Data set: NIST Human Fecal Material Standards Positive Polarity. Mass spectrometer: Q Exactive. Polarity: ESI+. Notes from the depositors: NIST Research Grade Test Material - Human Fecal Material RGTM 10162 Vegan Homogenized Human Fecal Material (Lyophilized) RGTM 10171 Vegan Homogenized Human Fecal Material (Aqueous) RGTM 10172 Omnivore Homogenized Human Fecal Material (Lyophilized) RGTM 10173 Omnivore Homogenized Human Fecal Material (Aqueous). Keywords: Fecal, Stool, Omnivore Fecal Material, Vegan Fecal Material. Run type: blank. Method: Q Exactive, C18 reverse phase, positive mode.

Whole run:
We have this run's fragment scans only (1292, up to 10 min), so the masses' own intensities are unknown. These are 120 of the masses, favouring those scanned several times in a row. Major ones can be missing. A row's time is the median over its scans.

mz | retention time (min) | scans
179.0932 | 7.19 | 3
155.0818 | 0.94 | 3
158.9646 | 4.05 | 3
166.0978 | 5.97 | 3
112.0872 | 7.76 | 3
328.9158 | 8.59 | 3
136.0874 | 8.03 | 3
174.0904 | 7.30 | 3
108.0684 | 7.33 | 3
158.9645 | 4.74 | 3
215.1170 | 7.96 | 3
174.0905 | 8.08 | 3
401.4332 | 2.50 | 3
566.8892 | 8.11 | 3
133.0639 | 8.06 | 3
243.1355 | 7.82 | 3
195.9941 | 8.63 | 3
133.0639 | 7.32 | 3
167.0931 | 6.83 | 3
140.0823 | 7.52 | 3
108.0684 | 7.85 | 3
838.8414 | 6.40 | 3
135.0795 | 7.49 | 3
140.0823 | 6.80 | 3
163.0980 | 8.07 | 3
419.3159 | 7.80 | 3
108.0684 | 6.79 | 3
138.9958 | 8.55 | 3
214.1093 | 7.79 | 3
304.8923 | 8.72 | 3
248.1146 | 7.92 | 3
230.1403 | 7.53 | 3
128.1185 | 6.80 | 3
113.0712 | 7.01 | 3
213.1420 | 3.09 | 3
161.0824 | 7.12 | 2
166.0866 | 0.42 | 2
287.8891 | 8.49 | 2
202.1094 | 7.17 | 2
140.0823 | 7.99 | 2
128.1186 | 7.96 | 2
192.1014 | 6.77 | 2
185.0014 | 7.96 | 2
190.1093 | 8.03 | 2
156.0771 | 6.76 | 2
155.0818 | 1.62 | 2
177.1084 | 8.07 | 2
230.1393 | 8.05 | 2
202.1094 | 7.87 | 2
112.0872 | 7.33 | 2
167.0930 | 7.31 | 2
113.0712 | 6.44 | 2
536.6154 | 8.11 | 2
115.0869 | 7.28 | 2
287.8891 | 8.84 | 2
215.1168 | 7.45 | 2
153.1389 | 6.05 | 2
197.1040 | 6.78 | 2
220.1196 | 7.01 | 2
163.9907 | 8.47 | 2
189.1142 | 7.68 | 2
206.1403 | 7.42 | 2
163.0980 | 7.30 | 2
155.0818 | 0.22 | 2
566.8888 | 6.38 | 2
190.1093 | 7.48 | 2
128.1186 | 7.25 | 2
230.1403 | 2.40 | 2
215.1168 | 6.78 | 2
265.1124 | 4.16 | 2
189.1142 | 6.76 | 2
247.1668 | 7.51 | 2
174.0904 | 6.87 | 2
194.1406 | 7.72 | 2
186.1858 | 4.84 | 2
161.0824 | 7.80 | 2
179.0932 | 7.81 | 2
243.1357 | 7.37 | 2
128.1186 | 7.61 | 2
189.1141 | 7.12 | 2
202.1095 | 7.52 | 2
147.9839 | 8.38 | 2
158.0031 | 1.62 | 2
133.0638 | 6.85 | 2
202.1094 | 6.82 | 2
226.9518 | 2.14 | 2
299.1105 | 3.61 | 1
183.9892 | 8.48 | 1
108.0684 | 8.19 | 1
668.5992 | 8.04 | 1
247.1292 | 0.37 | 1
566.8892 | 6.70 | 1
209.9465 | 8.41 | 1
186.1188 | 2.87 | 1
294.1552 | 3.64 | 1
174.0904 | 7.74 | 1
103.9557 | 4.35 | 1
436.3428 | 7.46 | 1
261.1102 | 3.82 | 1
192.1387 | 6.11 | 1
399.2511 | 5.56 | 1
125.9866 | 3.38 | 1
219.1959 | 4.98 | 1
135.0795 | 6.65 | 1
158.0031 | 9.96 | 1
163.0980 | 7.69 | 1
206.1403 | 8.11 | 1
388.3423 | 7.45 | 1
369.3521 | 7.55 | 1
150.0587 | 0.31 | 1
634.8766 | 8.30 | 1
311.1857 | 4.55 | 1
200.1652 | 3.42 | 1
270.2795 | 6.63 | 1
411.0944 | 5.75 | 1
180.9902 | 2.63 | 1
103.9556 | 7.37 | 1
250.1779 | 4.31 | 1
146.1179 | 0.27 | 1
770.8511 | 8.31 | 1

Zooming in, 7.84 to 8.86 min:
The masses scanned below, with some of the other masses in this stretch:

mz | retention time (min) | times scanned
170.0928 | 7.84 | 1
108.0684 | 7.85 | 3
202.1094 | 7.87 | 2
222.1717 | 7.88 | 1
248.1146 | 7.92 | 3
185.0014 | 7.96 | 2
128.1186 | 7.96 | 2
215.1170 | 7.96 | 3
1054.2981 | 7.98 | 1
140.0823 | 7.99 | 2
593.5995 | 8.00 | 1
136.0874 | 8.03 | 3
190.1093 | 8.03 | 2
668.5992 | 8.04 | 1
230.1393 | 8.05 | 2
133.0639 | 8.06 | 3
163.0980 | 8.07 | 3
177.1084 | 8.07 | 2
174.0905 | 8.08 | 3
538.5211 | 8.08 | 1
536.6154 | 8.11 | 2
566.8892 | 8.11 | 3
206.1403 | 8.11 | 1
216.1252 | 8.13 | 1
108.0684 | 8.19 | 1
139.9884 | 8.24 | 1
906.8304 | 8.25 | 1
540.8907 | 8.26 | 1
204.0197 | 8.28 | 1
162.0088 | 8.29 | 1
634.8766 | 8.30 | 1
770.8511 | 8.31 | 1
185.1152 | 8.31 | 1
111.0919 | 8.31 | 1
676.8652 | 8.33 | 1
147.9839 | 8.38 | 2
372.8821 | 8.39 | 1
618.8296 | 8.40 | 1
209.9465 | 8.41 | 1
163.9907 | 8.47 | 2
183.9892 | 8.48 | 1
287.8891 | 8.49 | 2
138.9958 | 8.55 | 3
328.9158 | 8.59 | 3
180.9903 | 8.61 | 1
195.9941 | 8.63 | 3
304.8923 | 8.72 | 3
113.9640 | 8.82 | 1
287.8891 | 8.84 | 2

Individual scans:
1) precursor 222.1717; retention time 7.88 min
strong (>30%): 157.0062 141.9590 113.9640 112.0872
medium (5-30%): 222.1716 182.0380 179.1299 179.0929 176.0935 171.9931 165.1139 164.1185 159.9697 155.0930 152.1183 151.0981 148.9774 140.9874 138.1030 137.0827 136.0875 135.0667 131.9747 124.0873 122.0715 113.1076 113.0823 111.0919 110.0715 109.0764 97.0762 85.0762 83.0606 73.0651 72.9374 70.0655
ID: Best ion formula, uncertain: C11H20N5+. This spectrum alone may not be enough to confirm it. Much of the strong signal is not assigned to this ion.

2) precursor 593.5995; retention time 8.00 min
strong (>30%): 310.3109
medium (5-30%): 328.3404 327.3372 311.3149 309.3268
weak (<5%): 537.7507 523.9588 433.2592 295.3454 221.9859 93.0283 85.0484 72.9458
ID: Best ion formula, uncertain: C38H77N2O2+. This spectrum alone may not be enough to confirm it.
Candidates for C38H76N2O2 [M+H]+, with the chance of each:
- CCCCCCCCCCCCCCCCCC(=O)NCCNC(=O)CCCCCCCCCCCCCCCCC 0.52
- N-(2-aminoethyl)-N-octadecanoyloctadecanamide, CCCCCCCCCCCCCCCCCC(=O)N(CCN)C(=O)CCCCCCCCCCCCCCCCC 0.03
- other 0.45
Fragment ions:
- 309.3268 C20H41N2+
- 310.3109 C20H40NO+
- 327.3372 C20H43N2O+

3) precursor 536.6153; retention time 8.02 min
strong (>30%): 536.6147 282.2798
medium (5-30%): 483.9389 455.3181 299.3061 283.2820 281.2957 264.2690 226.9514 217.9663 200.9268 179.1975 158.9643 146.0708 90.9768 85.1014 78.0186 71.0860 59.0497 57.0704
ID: Fragments with one fitting formula: 85.1014 C6H13+, 71.0860 C5H11+, 59.0497 C3H7O+, 57.0704 C4H9+. No formula scored well. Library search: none.

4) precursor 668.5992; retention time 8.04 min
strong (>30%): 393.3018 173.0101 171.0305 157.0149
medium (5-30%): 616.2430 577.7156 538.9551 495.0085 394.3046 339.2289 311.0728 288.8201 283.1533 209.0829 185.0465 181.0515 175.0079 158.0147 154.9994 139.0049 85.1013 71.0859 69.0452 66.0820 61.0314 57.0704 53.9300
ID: Fragments with one fitting formula: 85.1013 C6H13+, 71.0859 C5H11+, 69.0452 C3H5N2+, 57.0704 C4H9+. No formula scored well. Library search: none.

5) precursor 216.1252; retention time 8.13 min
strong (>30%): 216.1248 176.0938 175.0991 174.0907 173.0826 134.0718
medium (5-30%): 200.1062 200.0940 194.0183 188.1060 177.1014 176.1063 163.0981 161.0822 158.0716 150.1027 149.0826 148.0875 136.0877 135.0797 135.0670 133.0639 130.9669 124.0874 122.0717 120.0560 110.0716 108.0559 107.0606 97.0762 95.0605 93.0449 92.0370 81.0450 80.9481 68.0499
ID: Best ion formula, uncertain: C11H14N5+. This spectrum alone may not be enough to confirm it.
Fragment ions:
- 68.0499 C4H6N+
- 81.0450 C4H5N2+
- 93.0449 C5H5N2+
- 95.0605 C5H7N2+
- 97.0762 C5H9N2+
- 107.0606 C6H7N2+
- 108.0559 C5H6N3+
- 110.0716 C5H8N3+
- 120.0560 C6H6N3+
- 122.0717 C6H8N3+
- 124.0874 C6H10N3+
- 133.0639 C7H7N3+•
- 134.0718 C7H8N3+
- 135.0670 C6H7N4+
- 135.0797 C7H9N3+•
- 136.0877 C7H10N3+
- 148.0875 C8H10N3+
- 149.0826 C7H9N4+
- 150.1027 C8H12N3+
- 158.0716 C9H8N3+
- 161.0822 C8H9N4+
- 163.0981 C8H11N4+
- 173.0826 C9H9N4+
- 174.0907 C9H10N4+•
- 175.0991 C9H11N4+
- 176.0938 C8H10N5+
- 176.1063 C9H12N4+•
- 188.1060 C10H12N4+•
- 200.0940 C10H10N5+
- 200.1062 C11H12N4+•
- 216.1248 C11H14N5+ (precursor)

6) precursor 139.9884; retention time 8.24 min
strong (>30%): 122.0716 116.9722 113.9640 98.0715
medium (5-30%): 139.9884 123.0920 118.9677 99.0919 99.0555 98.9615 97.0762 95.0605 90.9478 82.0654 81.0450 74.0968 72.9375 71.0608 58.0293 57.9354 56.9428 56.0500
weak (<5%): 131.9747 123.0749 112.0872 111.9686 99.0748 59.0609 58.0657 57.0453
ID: No formula scored well. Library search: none.

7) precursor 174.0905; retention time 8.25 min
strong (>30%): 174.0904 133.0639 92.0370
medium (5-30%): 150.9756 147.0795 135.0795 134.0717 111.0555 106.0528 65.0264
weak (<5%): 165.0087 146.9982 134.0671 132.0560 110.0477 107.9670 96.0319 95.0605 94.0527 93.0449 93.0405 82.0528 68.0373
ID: Mass differences fit HCN to 147.0795. Fragments with one fitting formula: 134.0717 C7H8N3+, 132.0560 C7H6N3+. No formula scored well. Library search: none.

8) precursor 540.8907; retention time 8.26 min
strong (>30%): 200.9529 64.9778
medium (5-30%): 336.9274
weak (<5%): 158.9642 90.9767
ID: Reads as inorganic or metal-containing ion.

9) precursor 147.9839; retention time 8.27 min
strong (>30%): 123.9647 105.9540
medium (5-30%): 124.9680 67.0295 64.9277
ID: Reads as inorganic or metal-containing ion.

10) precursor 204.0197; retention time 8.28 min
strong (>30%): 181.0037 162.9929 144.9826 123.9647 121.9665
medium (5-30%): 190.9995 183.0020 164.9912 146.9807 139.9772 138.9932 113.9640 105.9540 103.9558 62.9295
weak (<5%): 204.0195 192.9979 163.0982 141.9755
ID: Likely iron adduct ion: FeC5H12N2O3+.

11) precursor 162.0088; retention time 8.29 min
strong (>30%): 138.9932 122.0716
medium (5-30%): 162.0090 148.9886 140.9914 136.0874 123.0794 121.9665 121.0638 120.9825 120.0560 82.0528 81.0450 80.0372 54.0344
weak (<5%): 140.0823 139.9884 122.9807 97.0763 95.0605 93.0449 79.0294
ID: Mass differences fit SO3 to 82.0528. Fragments with one fitting formula: 54.0344 C3H4N+. No formula scored well. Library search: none.

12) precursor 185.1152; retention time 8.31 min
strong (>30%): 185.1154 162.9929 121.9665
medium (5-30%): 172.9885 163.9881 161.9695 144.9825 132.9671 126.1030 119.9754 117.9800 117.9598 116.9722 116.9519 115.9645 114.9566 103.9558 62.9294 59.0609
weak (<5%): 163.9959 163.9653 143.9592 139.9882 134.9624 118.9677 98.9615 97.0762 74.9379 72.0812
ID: Fragments with one fitting formula: 126.1030 C6H12N3+. No formula scored well. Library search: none.

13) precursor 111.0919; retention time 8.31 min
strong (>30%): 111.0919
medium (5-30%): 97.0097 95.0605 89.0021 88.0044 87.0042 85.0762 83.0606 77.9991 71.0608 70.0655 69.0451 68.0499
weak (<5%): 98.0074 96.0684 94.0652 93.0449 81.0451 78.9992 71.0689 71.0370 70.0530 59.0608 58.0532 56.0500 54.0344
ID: Ion formula C6H11N2+; adduct and structure open.
Fragment ions:
- 54.0344 C3H4N+
- 68.0499 C4H6N+
- 69.0451 C3H5N2+
- 70.0655 C4H8N+
- 71.0608 C3H7N2+
- 83.0606 C4H7N2+
- 85.0762 C4H9N2+
- 94.0652 C6H8N+
- 95.0605 C5H7N2+
- 111.0919 C6H11N2+ (precursor)

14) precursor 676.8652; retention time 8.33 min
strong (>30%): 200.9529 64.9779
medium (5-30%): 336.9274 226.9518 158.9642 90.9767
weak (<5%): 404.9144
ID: Reads as inorganic or metal-containing ion.

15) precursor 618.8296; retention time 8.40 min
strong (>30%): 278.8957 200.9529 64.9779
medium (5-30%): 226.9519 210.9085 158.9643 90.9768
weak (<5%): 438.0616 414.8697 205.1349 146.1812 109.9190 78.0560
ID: Reads as inorganic or metal-containing ion.

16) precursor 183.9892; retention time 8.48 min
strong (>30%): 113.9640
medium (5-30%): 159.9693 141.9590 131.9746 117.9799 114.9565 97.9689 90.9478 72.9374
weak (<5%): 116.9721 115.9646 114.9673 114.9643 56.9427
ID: Reads as inorganic or metal-containing ion.

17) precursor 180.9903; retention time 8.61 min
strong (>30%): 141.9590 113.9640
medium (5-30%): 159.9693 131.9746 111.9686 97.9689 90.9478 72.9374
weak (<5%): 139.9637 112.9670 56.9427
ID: Reads as inorganic or metal-containing ion.

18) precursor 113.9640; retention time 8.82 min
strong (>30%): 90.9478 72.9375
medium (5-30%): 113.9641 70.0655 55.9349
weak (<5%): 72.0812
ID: Likely iron adduct ion: FeC2H4NO+.

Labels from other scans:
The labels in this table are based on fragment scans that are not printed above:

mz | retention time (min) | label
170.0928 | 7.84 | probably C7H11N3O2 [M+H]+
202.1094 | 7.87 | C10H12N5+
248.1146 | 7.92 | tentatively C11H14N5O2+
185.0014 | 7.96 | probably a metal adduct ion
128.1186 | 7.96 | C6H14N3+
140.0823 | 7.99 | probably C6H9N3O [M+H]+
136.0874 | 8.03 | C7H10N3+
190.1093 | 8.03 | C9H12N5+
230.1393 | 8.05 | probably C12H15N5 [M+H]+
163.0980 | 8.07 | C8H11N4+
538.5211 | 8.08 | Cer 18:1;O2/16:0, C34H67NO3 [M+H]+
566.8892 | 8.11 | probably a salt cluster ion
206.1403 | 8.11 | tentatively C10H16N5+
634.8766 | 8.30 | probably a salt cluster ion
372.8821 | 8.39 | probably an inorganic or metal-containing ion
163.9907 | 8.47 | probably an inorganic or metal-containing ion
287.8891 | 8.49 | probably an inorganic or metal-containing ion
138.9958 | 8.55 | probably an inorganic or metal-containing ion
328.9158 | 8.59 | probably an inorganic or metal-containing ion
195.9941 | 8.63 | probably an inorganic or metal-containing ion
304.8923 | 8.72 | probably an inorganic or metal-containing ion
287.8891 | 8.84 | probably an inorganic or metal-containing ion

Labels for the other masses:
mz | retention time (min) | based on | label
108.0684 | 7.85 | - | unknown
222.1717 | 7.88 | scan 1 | tentatively C11H20N5+ (the spectrum may be mixed)
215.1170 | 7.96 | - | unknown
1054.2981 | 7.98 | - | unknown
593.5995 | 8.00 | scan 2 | tentatively C38H77N2O2+
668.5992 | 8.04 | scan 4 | unknown
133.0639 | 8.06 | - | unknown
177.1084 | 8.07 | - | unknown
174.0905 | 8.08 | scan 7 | unknown
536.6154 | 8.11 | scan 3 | unknown
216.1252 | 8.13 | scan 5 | tentatively C11H14N5+
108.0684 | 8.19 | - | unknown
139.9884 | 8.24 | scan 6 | unknown
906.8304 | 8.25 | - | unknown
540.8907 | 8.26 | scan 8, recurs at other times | probably an inorganic or metal-containing ion (perhaps background, or a peak's tail)
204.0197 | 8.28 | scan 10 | probably an iron adduct ion
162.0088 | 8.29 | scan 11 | unknown
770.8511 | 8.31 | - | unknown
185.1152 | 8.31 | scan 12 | unknown
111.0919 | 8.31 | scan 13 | C6H11N2+
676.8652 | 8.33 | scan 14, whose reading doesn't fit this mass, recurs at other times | unknown (perhaps background, or a peak's tail)
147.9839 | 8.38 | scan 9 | probably an inorganic or metal-containing ion
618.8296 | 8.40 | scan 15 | probably an inorganic or metal-containing ion
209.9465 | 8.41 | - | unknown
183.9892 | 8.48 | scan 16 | probably an inorganic or metal-containing ion
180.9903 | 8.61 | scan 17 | probably an inorganic or metal-containing ion
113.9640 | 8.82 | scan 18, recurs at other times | probably an iron adduct ion (perhaps background, or a peak's tail)